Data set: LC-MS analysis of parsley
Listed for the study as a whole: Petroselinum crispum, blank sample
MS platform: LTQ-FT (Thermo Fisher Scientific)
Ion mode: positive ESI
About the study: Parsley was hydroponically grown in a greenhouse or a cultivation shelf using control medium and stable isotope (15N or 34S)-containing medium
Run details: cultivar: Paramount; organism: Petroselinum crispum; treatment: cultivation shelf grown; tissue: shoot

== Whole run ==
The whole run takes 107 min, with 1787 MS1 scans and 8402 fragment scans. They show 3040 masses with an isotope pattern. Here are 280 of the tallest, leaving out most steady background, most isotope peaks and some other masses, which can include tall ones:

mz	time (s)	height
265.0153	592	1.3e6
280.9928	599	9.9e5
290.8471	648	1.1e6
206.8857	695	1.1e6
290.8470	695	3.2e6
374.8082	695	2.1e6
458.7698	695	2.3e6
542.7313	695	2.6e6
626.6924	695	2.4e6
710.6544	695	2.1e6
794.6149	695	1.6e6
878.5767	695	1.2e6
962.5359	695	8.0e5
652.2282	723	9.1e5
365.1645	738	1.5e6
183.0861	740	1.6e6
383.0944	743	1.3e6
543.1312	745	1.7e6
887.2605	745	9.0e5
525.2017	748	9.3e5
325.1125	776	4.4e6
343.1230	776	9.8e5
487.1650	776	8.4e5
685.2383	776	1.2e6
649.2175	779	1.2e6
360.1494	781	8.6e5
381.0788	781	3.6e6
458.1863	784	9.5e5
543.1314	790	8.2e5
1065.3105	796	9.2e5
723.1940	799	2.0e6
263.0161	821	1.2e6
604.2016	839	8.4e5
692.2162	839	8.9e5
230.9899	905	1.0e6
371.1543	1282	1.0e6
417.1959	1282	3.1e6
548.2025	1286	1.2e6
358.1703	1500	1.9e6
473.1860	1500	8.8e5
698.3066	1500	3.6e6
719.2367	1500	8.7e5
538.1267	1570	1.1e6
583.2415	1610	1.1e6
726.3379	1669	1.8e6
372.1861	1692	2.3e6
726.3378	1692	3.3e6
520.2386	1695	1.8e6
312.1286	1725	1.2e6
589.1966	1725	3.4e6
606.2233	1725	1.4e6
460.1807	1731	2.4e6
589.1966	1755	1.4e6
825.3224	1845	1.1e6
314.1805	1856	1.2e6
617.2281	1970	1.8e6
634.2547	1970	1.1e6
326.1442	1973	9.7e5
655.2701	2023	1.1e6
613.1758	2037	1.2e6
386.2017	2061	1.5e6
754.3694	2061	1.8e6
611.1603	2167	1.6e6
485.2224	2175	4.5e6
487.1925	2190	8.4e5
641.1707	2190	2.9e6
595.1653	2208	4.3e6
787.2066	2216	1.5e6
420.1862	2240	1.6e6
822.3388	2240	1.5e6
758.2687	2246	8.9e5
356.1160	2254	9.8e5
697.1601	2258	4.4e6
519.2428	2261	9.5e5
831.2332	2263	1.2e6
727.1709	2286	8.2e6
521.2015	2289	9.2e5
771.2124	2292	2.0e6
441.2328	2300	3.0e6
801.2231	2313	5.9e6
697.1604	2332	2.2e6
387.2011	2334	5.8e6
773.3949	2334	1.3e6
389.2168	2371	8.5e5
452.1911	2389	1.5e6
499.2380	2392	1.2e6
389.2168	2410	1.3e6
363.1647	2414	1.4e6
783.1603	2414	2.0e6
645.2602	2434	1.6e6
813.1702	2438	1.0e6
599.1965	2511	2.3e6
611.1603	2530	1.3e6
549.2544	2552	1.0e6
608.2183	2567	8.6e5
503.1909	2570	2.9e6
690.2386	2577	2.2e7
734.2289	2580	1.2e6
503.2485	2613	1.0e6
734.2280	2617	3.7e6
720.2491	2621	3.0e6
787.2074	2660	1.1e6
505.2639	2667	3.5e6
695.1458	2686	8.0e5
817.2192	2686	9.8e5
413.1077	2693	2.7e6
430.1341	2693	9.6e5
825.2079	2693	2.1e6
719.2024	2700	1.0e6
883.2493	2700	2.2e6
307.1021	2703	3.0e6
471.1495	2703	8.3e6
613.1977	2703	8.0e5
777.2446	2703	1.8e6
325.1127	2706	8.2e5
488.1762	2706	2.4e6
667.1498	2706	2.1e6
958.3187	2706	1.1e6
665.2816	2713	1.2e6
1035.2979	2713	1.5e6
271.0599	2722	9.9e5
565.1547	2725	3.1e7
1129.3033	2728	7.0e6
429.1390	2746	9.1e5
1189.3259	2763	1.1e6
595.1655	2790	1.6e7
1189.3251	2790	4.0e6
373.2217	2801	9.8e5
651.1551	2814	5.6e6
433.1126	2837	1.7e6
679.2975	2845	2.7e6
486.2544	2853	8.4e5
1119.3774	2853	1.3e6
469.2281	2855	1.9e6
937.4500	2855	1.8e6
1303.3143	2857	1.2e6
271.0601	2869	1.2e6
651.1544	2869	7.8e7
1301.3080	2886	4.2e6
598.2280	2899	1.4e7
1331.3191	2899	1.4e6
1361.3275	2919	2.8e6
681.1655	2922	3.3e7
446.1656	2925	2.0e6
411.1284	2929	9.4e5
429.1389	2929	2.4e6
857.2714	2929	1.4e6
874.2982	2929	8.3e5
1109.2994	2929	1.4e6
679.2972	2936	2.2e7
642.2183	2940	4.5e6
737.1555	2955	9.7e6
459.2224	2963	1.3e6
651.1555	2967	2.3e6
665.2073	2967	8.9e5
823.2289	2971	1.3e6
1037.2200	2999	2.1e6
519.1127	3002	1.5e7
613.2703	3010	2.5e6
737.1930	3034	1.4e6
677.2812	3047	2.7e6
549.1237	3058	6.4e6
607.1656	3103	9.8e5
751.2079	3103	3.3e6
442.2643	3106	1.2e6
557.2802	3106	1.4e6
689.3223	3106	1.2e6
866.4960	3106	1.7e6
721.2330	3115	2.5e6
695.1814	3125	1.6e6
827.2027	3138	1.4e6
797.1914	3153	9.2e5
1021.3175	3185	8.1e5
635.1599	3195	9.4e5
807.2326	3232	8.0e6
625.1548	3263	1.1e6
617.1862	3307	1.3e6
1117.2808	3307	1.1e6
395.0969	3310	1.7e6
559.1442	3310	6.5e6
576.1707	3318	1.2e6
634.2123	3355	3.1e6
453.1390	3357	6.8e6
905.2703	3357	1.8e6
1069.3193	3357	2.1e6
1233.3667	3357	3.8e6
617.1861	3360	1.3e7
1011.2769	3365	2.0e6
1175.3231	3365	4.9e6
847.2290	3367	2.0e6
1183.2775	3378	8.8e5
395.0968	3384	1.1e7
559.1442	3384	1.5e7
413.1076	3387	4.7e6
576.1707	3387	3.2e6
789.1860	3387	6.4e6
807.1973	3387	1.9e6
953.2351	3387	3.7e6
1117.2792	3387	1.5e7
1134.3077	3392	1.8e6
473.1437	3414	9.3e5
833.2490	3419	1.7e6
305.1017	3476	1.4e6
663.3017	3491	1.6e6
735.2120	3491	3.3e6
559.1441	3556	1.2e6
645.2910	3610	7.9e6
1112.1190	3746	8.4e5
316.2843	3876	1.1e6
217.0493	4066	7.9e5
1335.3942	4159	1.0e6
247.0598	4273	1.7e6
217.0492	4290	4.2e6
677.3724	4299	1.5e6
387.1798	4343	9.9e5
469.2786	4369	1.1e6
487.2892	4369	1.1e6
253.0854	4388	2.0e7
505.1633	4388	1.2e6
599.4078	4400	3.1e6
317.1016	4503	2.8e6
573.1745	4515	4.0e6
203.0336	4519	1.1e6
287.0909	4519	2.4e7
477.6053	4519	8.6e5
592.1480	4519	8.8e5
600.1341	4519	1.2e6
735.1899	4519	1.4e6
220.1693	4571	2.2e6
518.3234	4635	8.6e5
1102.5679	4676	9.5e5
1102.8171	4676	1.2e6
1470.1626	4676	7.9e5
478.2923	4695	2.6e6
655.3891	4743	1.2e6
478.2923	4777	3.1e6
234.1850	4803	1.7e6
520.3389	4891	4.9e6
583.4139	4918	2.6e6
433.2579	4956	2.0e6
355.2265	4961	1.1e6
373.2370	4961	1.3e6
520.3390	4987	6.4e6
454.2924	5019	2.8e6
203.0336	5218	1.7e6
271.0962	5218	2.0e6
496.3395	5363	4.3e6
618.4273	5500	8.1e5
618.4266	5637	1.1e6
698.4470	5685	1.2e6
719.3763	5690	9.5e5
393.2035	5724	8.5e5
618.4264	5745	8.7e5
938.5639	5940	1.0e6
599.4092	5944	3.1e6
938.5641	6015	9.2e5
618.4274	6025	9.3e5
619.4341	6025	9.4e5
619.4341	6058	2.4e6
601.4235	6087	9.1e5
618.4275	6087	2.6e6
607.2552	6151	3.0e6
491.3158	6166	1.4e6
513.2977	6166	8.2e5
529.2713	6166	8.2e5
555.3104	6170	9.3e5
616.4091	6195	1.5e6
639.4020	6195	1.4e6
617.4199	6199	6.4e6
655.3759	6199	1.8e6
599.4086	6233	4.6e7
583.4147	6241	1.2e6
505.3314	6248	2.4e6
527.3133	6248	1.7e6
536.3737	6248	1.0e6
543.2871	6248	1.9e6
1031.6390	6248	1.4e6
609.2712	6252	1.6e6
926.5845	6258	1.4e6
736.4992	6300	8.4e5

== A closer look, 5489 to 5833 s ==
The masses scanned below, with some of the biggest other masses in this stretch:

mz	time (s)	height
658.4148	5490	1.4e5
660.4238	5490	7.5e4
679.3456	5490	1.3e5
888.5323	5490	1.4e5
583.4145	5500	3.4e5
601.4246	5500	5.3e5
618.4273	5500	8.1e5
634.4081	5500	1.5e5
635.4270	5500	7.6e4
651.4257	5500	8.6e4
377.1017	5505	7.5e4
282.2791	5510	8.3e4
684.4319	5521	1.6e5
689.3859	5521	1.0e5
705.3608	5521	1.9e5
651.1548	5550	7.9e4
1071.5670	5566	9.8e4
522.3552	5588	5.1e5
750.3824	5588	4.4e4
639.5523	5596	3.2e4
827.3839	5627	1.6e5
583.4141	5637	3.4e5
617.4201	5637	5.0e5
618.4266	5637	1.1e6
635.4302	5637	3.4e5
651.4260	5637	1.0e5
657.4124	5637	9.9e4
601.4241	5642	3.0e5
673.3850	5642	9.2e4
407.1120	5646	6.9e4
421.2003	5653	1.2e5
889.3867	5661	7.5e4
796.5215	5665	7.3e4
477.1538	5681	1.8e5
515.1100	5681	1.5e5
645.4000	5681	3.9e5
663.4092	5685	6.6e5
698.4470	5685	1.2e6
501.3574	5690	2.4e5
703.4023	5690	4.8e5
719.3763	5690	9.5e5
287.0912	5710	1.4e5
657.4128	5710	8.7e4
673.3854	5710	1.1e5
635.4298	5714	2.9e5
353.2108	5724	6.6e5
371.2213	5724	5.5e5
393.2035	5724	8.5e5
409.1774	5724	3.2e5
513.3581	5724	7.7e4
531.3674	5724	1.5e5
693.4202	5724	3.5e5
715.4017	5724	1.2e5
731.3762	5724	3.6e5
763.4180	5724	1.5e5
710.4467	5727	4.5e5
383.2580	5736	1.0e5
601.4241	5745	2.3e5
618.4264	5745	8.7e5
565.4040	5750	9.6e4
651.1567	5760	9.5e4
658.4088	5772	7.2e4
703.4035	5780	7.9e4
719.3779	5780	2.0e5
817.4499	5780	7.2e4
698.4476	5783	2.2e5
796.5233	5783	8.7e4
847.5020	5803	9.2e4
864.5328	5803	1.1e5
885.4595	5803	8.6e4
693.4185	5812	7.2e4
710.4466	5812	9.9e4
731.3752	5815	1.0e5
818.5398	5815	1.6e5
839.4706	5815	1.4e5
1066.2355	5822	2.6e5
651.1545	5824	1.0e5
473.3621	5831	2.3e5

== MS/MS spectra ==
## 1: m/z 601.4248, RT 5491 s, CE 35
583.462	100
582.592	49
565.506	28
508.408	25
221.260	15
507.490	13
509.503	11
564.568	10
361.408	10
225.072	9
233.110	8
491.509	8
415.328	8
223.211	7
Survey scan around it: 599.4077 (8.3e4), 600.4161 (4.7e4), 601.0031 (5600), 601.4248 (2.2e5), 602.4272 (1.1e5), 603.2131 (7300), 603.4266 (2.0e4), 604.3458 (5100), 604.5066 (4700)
Ion formula probably C40H57O4+. Some main peaks are unassigned, so the spectrum may be mixed.

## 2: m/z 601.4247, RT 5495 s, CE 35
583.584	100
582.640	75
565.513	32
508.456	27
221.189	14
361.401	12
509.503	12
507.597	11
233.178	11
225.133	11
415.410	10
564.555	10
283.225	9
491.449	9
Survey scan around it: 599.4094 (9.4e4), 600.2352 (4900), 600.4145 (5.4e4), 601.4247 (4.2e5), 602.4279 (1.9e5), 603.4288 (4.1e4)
Ion formula probably C40H57O4+. Some main peaks are unassigned, so the spectrum may be mixed.

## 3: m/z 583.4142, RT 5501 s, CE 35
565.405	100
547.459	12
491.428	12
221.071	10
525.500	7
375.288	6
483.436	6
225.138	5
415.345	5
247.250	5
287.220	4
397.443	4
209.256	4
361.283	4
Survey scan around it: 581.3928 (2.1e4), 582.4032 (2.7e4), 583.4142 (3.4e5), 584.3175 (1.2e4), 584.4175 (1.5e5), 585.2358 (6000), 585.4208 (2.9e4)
Ion formula probably C40H55O3+.
Annotated peaks: 565.405 C40H53O2+; 375.288 C24H39O3+

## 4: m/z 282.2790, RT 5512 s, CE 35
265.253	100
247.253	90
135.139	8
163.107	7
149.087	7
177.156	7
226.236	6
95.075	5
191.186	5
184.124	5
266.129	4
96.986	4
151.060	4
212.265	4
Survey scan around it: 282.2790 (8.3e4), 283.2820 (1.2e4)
Ion formula C18H36NO+; adduct and structure open.
Annotated peaks: 265.253 C18H33O+

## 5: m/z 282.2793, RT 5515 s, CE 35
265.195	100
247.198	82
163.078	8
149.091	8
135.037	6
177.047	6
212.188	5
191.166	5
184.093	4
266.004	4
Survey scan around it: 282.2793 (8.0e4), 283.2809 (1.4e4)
Ion formula probably C18H36NO+. A better scan would help confirm this. Some main peaks are unassigned, so the spectrum may be mixed.

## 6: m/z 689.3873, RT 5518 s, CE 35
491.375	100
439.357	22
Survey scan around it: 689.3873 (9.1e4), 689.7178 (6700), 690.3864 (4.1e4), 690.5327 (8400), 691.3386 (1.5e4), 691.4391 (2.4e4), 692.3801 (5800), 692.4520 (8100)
Candidate ion formulas, none certain: C31H62O14P+, score 0.27; C36H58NaO11+, score 0.23.

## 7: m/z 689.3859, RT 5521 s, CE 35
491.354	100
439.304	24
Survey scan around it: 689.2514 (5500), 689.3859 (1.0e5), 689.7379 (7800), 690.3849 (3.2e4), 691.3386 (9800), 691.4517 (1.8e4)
Candidate ion formulas, none certain: C36H58NaO11+, score 0.68. If right, neutral C36H58O11, [M+Na]+.

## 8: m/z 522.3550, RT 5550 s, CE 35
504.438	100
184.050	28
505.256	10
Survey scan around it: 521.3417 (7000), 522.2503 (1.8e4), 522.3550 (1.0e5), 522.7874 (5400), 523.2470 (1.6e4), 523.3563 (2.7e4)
Ion formula probably C26H53NO7P+. Some main peaks are unassigned, so the spectrum may be mixed.

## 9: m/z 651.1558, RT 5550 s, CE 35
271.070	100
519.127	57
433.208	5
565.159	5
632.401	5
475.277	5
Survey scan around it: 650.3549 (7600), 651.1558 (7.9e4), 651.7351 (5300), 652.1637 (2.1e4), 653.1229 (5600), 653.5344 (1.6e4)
Candidate ion formulas, none certain: C26H33N2NaO14P+, score 0.11.

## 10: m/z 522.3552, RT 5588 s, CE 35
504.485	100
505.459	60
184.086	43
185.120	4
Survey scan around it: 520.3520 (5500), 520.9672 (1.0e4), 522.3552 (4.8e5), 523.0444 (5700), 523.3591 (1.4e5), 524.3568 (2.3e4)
Ion formula probably C26H53NO7P+. A better scan would help confirm this. Some main peaks are unassigned, so the spectrum may be mixed.

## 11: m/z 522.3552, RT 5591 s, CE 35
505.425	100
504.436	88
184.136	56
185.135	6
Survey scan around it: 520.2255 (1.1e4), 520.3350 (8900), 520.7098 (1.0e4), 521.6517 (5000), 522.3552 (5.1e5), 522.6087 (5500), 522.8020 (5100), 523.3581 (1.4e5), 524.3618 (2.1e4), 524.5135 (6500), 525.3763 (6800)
Ion formula probably C26H53NO7P+. A better scan would help confirm this. Some main peaks are unassigned, so the spectrum may be mixed.

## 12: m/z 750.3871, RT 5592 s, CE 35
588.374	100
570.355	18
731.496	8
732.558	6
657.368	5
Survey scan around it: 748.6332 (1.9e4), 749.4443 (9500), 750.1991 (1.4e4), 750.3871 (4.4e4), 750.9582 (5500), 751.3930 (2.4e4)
Candidate ion formulas, none certain: C33H61NNaO16+, score 0.10.

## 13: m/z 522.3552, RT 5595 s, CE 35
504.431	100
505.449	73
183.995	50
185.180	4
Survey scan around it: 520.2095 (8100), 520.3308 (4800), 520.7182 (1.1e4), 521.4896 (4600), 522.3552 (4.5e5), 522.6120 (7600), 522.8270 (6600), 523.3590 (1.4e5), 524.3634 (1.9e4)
Ion formula probably C26H53NO7P+. Some main peaks are unassigned, so the spectrum may be mixed.

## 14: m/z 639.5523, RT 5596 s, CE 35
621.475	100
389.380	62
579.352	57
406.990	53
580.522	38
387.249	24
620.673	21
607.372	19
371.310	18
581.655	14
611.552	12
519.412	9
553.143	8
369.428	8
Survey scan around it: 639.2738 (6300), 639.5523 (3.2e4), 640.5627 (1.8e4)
Ion formula probably C39H75O6+. A better scan would help confirm this. Some main peaks are unassigned, so the spectrum may be mixed.

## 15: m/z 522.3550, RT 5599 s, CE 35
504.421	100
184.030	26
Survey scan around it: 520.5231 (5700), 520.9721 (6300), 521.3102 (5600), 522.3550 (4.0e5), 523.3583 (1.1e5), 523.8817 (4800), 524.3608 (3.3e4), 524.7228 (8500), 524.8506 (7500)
Ion formula probably C26H53NO7P+. A better scan would help confirm this. Some main peaks are unassigned, so the spectrum may be mixed.

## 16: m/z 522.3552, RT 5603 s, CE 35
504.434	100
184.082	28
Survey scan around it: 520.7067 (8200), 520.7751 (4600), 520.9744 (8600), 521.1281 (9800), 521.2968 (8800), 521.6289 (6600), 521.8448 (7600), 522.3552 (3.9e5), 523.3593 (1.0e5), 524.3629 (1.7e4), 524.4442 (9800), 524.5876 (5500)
Ion formula probably C26H53NO7P+. Some main peaks are unassigned, so the spectrum may be mixed.

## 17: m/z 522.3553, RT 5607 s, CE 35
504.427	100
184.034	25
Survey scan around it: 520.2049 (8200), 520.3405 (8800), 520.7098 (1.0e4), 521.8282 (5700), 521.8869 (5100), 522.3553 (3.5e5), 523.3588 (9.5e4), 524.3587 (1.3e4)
Ion formula probably C26H53NO7P+. A better scan would help confirm this. Some main peaks are unassigned, so the spectrum may be mixed.

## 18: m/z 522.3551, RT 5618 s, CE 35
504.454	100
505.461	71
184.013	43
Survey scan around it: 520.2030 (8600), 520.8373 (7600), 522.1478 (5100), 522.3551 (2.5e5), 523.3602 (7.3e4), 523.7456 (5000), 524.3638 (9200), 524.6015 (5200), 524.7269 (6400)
Ion formula probably C26H53NO7P+. A better scan would help confirm this. Some main peaks are unassigned, so the spectrum may be mixed.

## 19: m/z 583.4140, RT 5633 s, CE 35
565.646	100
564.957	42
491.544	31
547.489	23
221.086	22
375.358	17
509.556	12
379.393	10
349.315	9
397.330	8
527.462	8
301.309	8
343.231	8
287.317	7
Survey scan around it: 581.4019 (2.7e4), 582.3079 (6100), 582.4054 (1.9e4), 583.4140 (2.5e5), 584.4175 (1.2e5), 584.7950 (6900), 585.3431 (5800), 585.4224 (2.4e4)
Ion formula probably C40H55O3+. This ion alone may not settle the call. Some main peaks are unassigned, so the spectrum may be mixed.

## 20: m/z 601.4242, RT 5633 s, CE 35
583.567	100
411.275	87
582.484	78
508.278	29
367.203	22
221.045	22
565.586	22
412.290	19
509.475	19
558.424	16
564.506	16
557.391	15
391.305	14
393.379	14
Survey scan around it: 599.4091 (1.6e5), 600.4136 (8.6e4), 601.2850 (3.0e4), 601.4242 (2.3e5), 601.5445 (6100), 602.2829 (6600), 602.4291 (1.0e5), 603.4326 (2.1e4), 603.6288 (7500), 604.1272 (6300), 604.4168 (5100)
Ion formula probably C40H57O4+. A better scan would help confirm this. Some main peaks are unassigned, so the spectrum may be mixed.

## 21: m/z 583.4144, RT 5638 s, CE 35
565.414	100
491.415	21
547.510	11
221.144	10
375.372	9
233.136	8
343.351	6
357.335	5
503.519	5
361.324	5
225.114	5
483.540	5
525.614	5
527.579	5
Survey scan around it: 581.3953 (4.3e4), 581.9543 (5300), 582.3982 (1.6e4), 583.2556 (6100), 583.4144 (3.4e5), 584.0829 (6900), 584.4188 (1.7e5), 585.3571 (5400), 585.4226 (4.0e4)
Ion formula probably C40H55O3+. This ion alone may not settle the call. Some main peaks are unassigned, so the spectrum may be mixed.

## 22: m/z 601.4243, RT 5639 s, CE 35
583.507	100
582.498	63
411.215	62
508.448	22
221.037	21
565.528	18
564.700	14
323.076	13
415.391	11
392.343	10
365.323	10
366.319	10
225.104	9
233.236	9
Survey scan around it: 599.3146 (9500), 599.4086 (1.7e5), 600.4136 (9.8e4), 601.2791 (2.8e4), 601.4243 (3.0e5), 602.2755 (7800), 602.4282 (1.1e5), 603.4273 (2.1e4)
Ion formula probably C40H57O4+. A better scan would help confirm this. Some main peaks are unassigned, so the spectrum may be mixed.

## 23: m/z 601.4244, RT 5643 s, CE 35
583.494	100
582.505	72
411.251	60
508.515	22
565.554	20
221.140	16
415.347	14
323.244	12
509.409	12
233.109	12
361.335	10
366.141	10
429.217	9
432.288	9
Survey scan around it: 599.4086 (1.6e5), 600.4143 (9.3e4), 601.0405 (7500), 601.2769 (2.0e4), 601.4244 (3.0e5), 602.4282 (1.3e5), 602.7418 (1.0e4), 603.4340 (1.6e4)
Ion formula probably C40H57O4+. A better scan would help confirm this. Some main peaks are unassigned, so the spectrum may be mixed.

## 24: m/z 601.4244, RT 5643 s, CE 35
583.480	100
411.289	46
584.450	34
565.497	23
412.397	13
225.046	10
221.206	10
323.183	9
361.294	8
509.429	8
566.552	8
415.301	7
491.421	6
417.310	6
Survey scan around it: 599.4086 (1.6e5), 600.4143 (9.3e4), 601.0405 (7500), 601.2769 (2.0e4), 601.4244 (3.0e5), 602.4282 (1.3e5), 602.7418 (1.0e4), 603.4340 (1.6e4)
Ion formula probably C40H57O4+. A better scan would help confirm this. Some main peaks are unassigned, so the spectrum may be mixed.

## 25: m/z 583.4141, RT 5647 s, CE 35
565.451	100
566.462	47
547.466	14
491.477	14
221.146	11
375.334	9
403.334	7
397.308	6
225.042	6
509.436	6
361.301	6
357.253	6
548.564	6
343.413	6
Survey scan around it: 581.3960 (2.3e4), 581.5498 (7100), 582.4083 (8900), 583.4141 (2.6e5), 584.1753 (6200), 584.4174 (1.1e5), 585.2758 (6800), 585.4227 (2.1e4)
Ion formula probably C40H55O3+. This ion alone may not settle the call. Some main peaks are unassigned, so the spectrum may be mixed.

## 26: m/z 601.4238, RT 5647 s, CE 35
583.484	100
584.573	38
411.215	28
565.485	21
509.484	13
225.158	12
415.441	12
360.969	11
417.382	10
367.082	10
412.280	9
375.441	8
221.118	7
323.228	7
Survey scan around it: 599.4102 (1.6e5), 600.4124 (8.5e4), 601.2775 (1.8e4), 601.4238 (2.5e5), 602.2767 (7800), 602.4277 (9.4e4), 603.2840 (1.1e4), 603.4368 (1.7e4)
Ion formula probably C40H57O4+. A better scan would help confirm this. Some main peaks are unassigned, so the spectrum may be mixed.

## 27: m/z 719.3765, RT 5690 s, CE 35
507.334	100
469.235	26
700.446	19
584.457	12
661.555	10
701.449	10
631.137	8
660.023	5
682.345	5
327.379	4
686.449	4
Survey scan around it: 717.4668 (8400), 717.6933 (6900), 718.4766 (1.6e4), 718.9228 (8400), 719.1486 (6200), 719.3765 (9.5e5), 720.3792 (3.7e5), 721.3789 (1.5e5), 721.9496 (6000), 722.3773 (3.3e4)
Candidate ion formulas, none certain: C35H60O13P+, score 0.20.

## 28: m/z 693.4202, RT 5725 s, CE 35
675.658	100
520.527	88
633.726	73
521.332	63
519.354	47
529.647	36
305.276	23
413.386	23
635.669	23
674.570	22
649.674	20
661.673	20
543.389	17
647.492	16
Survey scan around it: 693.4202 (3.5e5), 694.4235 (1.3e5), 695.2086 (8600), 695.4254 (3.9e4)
Ion formula probably C38H61O11+. Some main peaks are unassigned, so the spectrum may be mixed.

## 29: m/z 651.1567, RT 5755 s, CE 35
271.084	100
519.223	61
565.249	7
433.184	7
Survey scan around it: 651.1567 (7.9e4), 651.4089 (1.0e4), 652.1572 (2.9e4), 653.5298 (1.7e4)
Ion formula C29H31O17+; adduct and structure open. A better scan would help confirm this. Some main peaks are unassigned, so the spectrum may be mixed.

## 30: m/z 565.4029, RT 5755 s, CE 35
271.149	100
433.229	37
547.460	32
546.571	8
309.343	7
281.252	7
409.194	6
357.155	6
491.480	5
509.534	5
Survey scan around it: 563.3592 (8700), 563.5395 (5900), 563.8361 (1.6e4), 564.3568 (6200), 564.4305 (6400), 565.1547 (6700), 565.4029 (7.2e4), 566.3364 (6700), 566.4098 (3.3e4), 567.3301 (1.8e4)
Ion formula probably C40H53O2+.
Ranked candidates for C40H52O2 [M+H]+: Canthaxanthin (Euglenanone), CC(C=CC=C(C)C=CC1=C(C)C(=O)CCC1(C)C)=CC=CC=C(C)C=CC=C(C)C=CC1=C(C)C(=O)CCC1(C)C: 24%; other: 76%
Annotated peaks: 271.149 C21H19+

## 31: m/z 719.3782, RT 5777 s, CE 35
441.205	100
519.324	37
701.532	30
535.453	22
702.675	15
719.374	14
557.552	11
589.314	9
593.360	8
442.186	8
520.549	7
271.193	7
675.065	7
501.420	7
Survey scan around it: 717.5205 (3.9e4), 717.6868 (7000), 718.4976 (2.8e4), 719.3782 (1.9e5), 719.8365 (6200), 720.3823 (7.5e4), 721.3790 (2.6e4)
Candidate ion formulas, none certain: C34H59N2O12S+, score 0.18.

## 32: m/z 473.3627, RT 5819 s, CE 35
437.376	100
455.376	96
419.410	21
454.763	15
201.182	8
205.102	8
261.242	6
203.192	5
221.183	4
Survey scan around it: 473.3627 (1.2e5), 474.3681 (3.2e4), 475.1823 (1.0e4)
Ion formula probably C30H49O4+. Some main peaks are unassigned, so the spectrum may be mixed.

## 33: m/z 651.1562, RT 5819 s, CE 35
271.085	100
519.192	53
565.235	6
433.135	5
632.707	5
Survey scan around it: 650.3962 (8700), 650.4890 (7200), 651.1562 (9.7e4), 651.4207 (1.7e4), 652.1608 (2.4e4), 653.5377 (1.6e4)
Candidate ion formulas, none certain: C21H37N2O17P2+, score 0.46.

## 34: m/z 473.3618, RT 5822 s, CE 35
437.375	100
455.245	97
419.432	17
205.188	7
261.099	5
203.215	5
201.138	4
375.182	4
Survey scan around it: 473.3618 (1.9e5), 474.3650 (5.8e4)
Ion formula probably C30H49O4+. A better scan would help confirm this. Some main peaks are unassigned, so the spectrum may be mixed.

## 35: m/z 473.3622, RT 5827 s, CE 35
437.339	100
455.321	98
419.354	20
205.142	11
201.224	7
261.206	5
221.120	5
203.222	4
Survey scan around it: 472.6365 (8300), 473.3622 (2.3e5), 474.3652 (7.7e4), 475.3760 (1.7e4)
Ion formula probably C30H49O4+.

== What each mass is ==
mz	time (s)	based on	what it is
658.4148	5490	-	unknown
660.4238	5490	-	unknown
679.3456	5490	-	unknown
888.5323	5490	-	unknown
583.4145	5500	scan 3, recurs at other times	tentatively C40H55O3+ (perhaps background, or a peak's tail)
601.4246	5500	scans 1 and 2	tentatively C40H57O4+ (the spectrum may be mixed)
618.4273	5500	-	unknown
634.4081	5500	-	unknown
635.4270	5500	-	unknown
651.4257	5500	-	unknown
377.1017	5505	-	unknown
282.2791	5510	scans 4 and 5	C18H36NO+
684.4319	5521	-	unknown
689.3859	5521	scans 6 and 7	unknown
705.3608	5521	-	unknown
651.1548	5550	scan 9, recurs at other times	unknown (perhaps background, or a peak's tail)
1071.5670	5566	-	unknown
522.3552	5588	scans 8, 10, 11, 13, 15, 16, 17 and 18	tentatively C26H53NO7P+ (the spectrum may be mixed)
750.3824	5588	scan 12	unknown
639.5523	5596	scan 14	tentatively C39H75O6+ (the spectrum may be mixed)
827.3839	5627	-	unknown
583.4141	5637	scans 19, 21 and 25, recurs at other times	tentatively C40H55O3+ (the spectrum may be mixed) (perhaps background, or a peak's tail)
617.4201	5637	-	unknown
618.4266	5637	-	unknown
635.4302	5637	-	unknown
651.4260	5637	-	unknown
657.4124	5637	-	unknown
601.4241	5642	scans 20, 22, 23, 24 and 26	tentatively C40H57O4+ (the spectrum may be mixed)
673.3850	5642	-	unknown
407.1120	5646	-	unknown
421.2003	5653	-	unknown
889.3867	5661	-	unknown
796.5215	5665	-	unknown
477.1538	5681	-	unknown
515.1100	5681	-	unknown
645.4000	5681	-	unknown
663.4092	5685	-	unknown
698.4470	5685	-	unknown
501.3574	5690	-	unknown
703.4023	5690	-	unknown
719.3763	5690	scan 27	unknown
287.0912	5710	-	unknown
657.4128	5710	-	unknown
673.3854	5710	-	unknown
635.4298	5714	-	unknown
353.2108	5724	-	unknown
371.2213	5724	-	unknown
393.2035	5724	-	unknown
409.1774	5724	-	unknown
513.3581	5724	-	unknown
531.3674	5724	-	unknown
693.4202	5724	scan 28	tentatively C38H61O11+ (the spectrum may be mixed), which with 715.4017, 710.4467 and 731.3762 fits [M+H]+ of C38H60O11
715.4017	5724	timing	probably [M+Na]+ of the molecule that gives 693.4202 (tentatively C38H60O11)
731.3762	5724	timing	probably [M+K]+ of the molecule that gives 693.4202 (tentatively C38H60O11)
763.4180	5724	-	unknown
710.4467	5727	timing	probably [M+NH4]+ of the molecule that gives 693.4202 (tentatively C38H60O11)
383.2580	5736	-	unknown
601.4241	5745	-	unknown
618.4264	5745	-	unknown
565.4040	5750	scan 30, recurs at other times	tentatively C40H53O2+ (perhaps background, or a peak's tail)
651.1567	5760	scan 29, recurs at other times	probably C29H31O17+ (the spectrum may be mixed) (perhaps background, or a peak's tail)
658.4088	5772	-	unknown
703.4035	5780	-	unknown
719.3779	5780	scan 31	unknown
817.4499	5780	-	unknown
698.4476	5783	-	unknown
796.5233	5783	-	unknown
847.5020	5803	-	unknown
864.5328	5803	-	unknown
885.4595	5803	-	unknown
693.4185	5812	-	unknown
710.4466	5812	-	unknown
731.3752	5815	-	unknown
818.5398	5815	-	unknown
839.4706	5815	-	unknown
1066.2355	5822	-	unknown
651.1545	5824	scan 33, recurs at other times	unknown (perhaps background, or a peak's tail)
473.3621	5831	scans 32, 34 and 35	tentatively C30H49O4+ (the spectrum may be mixed)

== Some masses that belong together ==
- At 5724 s, 4 masses probably come from one molecule, C38H60O11: 693.4202 [M+H]+, 715.4017 [M+Na]+, 710.4467 [M+NH4]+ and 731.3762 [M+K]+.